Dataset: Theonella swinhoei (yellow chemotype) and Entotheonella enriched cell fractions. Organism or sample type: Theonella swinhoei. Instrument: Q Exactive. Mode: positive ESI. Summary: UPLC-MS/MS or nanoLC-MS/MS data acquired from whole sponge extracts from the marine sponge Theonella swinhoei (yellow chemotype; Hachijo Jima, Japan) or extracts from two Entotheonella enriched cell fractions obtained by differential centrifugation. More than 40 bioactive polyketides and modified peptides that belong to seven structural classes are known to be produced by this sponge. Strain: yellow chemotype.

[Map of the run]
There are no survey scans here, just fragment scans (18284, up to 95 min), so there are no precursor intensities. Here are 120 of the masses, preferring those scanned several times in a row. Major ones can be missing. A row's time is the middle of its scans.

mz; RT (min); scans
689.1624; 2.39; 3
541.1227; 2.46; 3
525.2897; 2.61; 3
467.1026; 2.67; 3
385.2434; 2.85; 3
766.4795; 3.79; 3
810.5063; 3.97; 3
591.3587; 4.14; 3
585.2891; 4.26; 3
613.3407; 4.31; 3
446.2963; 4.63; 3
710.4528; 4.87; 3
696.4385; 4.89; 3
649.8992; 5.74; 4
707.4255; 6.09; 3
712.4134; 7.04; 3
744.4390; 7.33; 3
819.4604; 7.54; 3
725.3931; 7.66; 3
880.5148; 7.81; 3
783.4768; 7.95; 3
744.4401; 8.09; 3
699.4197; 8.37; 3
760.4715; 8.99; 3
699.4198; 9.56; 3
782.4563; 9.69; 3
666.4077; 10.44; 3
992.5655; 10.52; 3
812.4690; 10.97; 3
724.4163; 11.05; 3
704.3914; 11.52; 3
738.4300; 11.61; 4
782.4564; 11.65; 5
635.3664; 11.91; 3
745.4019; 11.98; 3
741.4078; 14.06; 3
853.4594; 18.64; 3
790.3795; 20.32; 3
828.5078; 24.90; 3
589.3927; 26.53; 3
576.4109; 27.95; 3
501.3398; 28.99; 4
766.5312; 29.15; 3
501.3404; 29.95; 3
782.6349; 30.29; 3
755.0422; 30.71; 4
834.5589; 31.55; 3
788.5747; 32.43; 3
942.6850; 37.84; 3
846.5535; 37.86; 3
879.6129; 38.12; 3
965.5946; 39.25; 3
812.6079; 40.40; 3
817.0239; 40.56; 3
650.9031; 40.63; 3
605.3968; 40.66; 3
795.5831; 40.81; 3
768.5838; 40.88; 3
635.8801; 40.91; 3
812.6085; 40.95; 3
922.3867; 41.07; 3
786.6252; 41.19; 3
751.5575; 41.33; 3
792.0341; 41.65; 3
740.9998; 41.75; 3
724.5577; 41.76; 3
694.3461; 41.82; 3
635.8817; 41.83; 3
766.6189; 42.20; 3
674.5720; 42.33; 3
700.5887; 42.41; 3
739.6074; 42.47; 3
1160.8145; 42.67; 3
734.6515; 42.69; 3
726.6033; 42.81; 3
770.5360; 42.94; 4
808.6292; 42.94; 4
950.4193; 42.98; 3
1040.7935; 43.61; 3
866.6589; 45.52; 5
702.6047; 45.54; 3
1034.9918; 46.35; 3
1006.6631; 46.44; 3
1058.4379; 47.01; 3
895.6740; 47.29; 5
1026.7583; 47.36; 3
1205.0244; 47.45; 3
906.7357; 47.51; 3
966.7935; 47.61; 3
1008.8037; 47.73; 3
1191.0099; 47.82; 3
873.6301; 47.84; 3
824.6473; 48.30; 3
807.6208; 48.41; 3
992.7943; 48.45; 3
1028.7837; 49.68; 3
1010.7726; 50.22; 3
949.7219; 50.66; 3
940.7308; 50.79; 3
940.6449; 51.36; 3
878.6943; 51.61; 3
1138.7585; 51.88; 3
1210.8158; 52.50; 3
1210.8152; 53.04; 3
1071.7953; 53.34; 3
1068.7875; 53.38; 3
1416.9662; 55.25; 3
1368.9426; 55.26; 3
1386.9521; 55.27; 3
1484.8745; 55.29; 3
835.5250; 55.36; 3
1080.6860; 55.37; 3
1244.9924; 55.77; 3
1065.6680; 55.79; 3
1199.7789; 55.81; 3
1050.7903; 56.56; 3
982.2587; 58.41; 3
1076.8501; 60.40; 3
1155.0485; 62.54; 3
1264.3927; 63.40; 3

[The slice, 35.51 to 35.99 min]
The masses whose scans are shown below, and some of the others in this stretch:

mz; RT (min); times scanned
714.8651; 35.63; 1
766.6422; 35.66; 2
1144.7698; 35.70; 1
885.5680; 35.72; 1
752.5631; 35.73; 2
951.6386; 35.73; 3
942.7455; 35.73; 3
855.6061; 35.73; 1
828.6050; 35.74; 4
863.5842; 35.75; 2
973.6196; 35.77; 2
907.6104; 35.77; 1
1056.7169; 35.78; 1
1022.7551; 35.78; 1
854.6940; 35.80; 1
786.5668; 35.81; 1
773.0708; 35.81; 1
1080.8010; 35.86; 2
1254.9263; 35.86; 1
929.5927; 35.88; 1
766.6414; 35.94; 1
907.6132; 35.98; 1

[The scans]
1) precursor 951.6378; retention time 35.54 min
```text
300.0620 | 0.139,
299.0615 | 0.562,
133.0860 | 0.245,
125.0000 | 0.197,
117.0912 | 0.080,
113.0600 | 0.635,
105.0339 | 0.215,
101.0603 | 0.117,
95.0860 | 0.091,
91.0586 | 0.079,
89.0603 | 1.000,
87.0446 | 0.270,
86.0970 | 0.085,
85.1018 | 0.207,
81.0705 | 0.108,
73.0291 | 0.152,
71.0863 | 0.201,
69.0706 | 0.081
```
By mass alone: 89.0603 C4H9O2+, 87.0446 C4H7O2+, 86.0970 C5H12N+, 85.1018 C6H13+, 81.0705 C6H9+, 73.0291 C3H5O2+, 71.0863 C5H11+, 69.0706 C5H9+. Commonly read as 89.0603 (polyethylene glycol unit), though other structures fit.

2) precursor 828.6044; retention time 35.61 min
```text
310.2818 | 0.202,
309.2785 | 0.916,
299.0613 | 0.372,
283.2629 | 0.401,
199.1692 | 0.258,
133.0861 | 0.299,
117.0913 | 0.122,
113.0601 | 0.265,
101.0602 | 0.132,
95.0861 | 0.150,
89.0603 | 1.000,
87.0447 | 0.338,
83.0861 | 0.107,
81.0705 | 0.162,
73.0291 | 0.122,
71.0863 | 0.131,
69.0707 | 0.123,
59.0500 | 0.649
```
Best ion formula, uncertain: C42H86NO14+. Another ion of the same compound would help confirm this.
Assigned peaks:
  59.0500 C3H7O+
  69.0707 C5H9+
  71.0863 C5H11+
  73.0291 C3H5O2+
  81.0705 C6H9+
  83.0861 C6H11+
  87.0447 C4H7O2+
  89.0603 C4H9O2+
  95.0861 C7H11+
  101.0602 C5H9O2+
  113.0601 C6H9O2+
  117.0913 C6H13O2+
  199.1692 C12H23O2+
  283.2629 C18H35O2+
  309.2785 C20H37O2+

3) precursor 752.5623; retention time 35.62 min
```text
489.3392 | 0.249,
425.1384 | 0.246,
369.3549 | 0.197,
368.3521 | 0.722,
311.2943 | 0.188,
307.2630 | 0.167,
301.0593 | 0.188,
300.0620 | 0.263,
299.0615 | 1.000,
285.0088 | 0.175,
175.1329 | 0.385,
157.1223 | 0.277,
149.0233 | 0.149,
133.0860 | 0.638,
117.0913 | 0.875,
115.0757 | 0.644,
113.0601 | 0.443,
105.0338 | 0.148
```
Unassigned.

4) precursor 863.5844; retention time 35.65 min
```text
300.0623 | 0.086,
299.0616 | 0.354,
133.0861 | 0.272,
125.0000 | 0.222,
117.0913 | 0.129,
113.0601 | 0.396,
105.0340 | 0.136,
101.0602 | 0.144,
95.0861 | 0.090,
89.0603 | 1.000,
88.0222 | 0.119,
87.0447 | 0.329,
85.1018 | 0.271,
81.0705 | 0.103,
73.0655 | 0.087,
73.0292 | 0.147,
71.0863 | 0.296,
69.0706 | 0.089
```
By mass alone: 89.0603 C4H9O2+, 87.0447 C4H7O2+, 85.1018 C6H13+, 81.0705 C6H9+, 73.0292 C3H5O2+, 71.0863 C5H11+, 69.0706 C5H9+. Commonly read as 89.0603 (polyethylene glycol unit), though other structures fit.

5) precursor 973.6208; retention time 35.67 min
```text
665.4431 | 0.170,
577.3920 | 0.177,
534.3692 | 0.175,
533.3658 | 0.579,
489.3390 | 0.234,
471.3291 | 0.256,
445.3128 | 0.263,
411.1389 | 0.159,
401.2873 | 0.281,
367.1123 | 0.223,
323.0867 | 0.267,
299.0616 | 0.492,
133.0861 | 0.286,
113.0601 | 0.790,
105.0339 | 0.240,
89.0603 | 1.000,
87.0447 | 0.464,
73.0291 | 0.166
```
By mass alone: 89.0603 C4H9O2+, 87.0447 C4H7O2+, 73.0291 C3H5O2+. Commonly read as 89.0603 (polyethylene glycol unit), though other structures fit.

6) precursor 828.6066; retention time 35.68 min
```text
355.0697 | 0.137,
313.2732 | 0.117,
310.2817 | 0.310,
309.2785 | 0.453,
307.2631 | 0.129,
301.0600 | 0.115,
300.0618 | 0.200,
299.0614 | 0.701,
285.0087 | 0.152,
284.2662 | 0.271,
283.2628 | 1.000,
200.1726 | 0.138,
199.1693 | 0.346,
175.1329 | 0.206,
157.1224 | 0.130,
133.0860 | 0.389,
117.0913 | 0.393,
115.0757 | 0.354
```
Best ion formula, uncertain: C42H86NO14+. Another ion of the same compound would help confirm this.
Assigned peaks:
  115.0757 C6H11O2+
  117.0913 C6H13O2+
  157.1224 C9H17O2+
  175.1329 C9H19O3+
  199.1693 C12H23O2+
  283.2628 C18H35O2+
  285.0087 C7H9O12+
  307.2631 C20H35O2+
  309.2785 C20H37O2+
  313.2732 C19H37O3+

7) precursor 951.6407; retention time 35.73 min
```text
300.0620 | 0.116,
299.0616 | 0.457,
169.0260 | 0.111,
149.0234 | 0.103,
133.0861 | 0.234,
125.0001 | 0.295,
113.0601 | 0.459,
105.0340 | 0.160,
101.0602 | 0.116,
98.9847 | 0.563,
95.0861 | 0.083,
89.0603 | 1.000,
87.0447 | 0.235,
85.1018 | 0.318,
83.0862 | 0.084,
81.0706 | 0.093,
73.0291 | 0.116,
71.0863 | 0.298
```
By mass alone: 89.0603 C4H9O2+, 87.0447 C4H7O2+, 85.1018 C6H13+, 83.0862 C6H11+, 81.0706 C6H9+, 73.0291 C3H5O2+, 71.0863 C5H11+. Commonly read as 89.0603 (polyethylene glycol unit), though other structures fit.

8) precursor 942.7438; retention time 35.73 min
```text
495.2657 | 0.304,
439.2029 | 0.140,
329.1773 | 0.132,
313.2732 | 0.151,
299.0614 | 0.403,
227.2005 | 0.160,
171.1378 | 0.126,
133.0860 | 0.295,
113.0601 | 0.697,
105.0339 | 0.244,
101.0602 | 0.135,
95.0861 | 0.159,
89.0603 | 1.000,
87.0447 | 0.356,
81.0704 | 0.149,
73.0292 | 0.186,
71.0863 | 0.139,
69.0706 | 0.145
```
By mass alone: 89.0603 C4H9O2+, 87.0447 C4H7O2+, 73.0292 C3H5O2+, 71.0863 C5H11+, 69.0706 C5H9+. Commonly read as 89.0603 (polyethylene glycol unit), though other structures fit.

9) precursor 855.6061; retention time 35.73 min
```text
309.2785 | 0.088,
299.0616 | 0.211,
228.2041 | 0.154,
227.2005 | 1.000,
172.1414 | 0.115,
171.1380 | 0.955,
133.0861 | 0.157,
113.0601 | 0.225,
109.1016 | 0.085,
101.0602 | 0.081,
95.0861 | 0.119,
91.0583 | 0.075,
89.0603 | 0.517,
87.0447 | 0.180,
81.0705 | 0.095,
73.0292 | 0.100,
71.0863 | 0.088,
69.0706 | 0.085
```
Best ion formula, uncertain: C44H87O15+. Another ion of the same compound would help confirm this.
Assigned peaks:
  69.0706 C5H9+
  71.0863 C5H11+
  73.0292 C3H5O2+
  81.0705 C6H9+
  87.0447 C4H7O2+
  89.0603 C4H9O2+
  95.0861 C7H11+
  101.0602 C5H9O2+
  109.1016 C8H13+
  113.0601 C6H9O2+
  171.1380 C10H19O2+
  227.2005 C14H27O2+
  309.2785 C20H37O2+

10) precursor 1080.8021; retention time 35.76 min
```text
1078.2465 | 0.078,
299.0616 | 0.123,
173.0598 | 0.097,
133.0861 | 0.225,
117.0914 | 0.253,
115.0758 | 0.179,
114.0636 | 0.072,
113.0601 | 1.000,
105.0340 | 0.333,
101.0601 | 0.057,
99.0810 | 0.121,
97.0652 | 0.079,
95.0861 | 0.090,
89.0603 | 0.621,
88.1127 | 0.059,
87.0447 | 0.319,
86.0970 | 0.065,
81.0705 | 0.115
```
By mass alone: 89.0603 C4H9O2+, 88.1127 C5H14N+, 87.0447 C4H7O2+, 86.0970 C5H12N+, 81.0705 C6H9+. Commonly read as 89.0603 (polyethylene glycol unit), though other structures fit.

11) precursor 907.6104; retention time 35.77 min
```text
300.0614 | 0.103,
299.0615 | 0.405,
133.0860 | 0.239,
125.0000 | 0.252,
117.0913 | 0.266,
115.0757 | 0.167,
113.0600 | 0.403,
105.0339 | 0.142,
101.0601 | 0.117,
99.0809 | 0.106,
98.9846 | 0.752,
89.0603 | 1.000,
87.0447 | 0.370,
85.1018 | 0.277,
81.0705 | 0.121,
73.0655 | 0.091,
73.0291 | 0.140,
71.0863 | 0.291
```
Best ion formula, uncertain: C44H92O16P+. Another ion of the same compound would help confirm this.
Assigned peaks:
  71.0863 C5H11+
  73.0291 C3H5O2+
  73.0655 C4H9O+
  81.0705 C6H9+
  85.1018 C6H13+
  87.0447 C4H7O2+
  89.0603 C4H9O2+
  98.9846 H4O4P+
  99.0809 C6H11O+
  101.0601 C5H9O2+
  105.0339 C7H5O+
  113.0600 C6H9O2+
  115.0757 C6H11O2+
  117.0913 C6H13O2+
  125.0000 C2H6O4P+

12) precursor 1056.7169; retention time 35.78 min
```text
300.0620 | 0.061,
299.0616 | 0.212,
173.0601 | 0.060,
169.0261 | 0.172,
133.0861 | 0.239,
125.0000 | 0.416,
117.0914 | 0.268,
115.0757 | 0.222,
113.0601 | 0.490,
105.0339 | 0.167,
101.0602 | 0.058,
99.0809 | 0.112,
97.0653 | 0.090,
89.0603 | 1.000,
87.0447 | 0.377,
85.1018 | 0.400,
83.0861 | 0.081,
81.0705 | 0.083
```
By mass alone: 89.0603 C4H9O2+, 87.0447 C4H7O2+, 85.1018 C6H13+, 83.0861 C6H11+, 81.0705 C6H9+. Commonly read as 89.0603 (polyethylene glycol unit), though other structures fit.

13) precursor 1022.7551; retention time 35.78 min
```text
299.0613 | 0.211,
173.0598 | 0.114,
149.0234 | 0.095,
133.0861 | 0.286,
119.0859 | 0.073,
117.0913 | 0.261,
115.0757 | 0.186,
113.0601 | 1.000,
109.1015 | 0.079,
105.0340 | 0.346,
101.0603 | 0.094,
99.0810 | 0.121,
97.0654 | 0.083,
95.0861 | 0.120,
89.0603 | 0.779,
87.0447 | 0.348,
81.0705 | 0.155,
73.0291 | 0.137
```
Best ion formula, uncertain: C51H108NO18+. This spectrum alone may not be enough to confirm it.
Assigned peaks:
  73.0291 C3H5O2+
  81.0705 C6H9+
  87.0447 C4H7O2+
  89.0603 C4H9O2+
  95.0861 C7H11+
  97.0654 C6H9O+
  99.0810 C6H11O+
  101.0603 C5H9O2+
  105.0340 C7H5O+
  109.1015 C8H13+
  113.0601 C6H9O2+
  115.0757 C6H11O2+
  117.0913 C6H13O2+
  119.0859 C9H11+

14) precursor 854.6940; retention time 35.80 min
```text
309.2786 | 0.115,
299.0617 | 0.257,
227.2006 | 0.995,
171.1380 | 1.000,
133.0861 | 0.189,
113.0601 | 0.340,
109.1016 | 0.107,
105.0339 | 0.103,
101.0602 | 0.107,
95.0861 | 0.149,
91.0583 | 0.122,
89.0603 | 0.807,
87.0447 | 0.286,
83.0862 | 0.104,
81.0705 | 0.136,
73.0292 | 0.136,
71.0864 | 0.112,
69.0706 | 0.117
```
By mass alone: 89.0603 C4H9O2+, 87.0447 C4H7O2+, 83.0862 C6H11+, 81.0705 C6H9+, 73.0292 C3H5O2+, 71.0864 C5H11+, 69.0706 C5H9+. Commonly read as 89.0603 (polyethylene glycol unit), though other structures fit.

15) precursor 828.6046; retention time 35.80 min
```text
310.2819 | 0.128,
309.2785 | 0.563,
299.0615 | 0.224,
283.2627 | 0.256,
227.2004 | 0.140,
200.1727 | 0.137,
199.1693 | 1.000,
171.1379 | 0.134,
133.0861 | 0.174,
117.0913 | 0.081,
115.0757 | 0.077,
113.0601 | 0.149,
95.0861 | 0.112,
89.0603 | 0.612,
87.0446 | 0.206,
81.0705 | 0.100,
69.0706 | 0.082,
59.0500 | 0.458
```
Best ion formula, uncertain: C42H86NO14+. Another ion of the same compound would help confirm this.
Assigned peaks:
  59.0500 C3H7O+
  69.0706 C5H9+
  81.0705 C6H9+
  87.0446 C4H7O2+
  89.0603 C4H9O2+
  95.0861 C7H11+
  113.0601 C6H9O2+
  115.0757 C6H11O2+
  117.0913 C6H13O2+
  171.1379 C10H19O2+
  199.1693 C12H23O2+
  227.2004 C14H27O2+
  283.2627 C18H35O2+
  309.2785 C20H37O2+

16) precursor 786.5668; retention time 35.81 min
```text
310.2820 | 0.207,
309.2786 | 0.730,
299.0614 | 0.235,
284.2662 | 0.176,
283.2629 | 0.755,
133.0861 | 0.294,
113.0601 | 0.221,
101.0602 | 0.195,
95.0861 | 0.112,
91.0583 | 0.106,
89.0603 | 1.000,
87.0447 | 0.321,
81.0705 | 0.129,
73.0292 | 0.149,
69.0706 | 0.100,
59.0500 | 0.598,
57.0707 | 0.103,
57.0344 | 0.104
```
By mass alone: 89.0603 C4H9O2+, 87.0447 C4H7O2+, 81.0705 C6H9+, 73.0292 C3H5O2+, 69.0706 C5H9+, 59.0500 C3H7O+, 57.0707 C4H9+, 57.0344 C3H5O+. Commonly read as 89.0603 (polyethylene glycol unit), though other structures fit.

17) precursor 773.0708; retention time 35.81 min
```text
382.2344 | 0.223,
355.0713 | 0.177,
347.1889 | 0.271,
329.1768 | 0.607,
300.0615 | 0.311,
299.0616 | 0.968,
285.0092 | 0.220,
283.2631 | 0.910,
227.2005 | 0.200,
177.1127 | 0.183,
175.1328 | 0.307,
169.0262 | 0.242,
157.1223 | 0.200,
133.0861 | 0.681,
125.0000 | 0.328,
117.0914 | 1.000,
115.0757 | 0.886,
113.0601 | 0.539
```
No annotation.

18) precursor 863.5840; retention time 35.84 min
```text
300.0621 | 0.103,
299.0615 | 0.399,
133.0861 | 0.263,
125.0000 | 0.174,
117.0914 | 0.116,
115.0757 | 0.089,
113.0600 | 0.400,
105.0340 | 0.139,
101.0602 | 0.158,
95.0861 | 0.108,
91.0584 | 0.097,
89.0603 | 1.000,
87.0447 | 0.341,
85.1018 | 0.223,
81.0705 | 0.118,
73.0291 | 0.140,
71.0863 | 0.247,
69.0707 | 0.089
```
By mass alone: 89.0603 C4H9O2+, 87.0447 C4H7O2+, 85.1018 C6H13+, 81.0705 C6H9+, 73.0291 C3H5O2+, 71.0863 C5H11+, 69.0707 C5H9+. Commonly read as 89.0603 (polyethylene glycol unit), though other structures fit.

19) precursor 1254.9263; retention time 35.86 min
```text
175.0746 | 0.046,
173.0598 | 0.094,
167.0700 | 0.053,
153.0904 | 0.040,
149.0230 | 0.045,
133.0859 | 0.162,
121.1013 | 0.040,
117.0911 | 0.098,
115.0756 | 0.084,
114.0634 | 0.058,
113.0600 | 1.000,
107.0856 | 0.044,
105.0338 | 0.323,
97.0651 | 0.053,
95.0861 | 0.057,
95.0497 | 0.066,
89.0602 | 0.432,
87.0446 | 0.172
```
By mass alone: 89.0602 C4H9O2+, 87.0446 C4H7O2+. Commonly read as 89.0602 (polyethylene glycol unit), though other structures fit.

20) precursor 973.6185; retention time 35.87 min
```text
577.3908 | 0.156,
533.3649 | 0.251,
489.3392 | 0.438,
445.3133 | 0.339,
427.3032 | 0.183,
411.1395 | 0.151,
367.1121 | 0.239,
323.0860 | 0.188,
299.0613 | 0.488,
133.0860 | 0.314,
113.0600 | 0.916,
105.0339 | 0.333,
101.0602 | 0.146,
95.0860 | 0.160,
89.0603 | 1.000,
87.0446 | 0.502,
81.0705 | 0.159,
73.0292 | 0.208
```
By mass alone: 89.0603 C4H9O2+, 87.0446 C4H7O2+, 81.0705 C6H9+, 73.0292 C3H5O2+. Commonly read as 89.0603 (polyethylene glycol unit), though other structures fit.

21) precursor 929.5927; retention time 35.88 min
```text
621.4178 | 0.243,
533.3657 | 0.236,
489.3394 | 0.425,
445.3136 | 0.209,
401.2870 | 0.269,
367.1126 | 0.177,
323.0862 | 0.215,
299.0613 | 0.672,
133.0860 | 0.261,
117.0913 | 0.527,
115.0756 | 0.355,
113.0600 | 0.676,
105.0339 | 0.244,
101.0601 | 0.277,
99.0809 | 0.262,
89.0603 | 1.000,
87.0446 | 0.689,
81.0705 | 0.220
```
C44H91NaO16P+; most likely C44H91O16P as [M+Na]+. No structure assigned. Another ion of the same compound would help confirm this.
Assigned peaks:
  81.0705 C6H9+
  87.0446 C4H7O2+
  89.0603 C4H9O2+
  99.0809 C6H11O+
  101.0601 C5H9O2+
  105.0339 C7H5O+
  113.0600 C6H9O2+
  115.0756 C6H11O2+
  117.0913 C6H13O2+

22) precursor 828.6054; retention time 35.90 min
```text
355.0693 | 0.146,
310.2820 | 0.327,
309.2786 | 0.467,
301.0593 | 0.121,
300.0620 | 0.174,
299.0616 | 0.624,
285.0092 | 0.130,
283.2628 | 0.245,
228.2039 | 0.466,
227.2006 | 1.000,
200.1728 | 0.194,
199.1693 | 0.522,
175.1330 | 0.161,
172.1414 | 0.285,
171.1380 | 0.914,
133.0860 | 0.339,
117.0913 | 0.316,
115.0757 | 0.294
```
[M+NH4]+ of C42H82O14; a weak lead is CCCCCCCCCCCC(=O)OCCOCCOCCOCCOCCOCCOCCOCCOCCOCCOCCOC(=O)CCCCCCC or something close to it. A better scan would help confirm this.
Assigned peaks:
  115.0757 C6H11O2+
  117.0913 C6H13O2+
  171.1380 C10H19O2+
  175.1330 C9H19O3+
  199.1693 C12H23O2+
  227.2006 C14H27O2+
  283.2628 C18H35O2+
  285.0092 C7H9O12+
  309.2786 C20H37O2+

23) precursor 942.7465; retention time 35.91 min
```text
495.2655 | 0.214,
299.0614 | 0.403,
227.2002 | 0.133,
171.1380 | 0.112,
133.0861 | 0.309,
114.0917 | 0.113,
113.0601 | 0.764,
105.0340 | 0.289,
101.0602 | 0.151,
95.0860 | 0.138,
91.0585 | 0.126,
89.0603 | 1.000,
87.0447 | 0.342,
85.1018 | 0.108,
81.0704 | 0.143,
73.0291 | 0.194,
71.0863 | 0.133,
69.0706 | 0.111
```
By mass alone: 89.0603 C4H9O2+, 87.0447 C4H7O2+, 85.1018 C6H13+, 73.0291 C3H5O2+, 71.0863 C5H11+, 69.0706 C5H9+. Commonly read as 89.0603 (polyethylene glycol unit), though other structures fit.

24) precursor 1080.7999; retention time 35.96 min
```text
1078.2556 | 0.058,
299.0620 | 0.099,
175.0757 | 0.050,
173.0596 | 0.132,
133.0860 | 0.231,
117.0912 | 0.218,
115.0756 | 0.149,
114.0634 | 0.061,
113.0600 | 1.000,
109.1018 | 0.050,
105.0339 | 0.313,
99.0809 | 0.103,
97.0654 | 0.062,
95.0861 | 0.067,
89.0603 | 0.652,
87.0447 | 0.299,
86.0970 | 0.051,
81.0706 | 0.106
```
By mass alone: 89.0603 C4H9O2+, 87.0447 C4H7O2+, 86.0970 C5H12N+, 81.0706 C6H9+. Commonly read as 89.0603 (polyethylene glycol unit), though other structures fit.

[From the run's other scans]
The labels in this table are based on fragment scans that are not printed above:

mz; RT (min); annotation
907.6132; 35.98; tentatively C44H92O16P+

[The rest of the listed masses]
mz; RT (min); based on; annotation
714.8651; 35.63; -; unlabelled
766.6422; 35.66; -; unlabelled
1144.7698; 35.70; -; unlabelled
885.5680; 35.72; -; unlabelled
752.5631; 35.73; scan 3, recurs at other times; unlabelled (perhaps background, or a peak's tail)
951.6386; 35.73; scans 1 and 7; unlabelled
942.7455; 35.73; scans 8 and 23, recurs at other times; unlabelled (perhaps background, or a peak's tail)
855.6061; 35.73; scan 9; tentatively C44H87O15+
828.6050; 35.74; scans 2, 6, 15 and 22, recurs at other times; tentatively CCCCCCCCCCCC(=O)OCCOCCOCCOCCOCCOCCOCCOCCOCCOCCOCCOC(=O)CCCCCCC or an isomer, C42H82O14 [M+NH4]+, usually a lab contaminant (perhaps background, or a peak's tail)
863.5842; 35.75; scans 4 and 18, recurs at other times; unlabelled (perhaps background, or a peak's tail)
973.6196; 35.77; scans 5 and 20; unlabelled
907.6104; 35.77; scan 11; tentatively C44H92O16P+
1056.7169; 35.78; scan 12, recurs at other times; unlabelled (perhaps background, or a peak's tail)
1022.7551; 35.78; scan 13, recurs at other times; tentatively C51H108NO18+ (perhaps background, or a peak's tail)
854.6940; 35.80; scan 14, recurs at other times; unlabelled (perhaps background, or a peak's tail)
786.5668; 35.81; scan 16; unlabelled
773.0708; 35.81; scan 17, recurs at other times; unlabelled (perhaps background, or a peak's tail)
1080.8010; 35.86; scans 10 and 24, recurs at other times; unlabelled (perhaps background, or a peak's tail)
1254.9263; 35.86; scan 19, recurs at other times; unlabelled (perhaps background, or a peak's tail)
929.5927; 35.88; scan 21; probably C44H91O16P [M+Na]+
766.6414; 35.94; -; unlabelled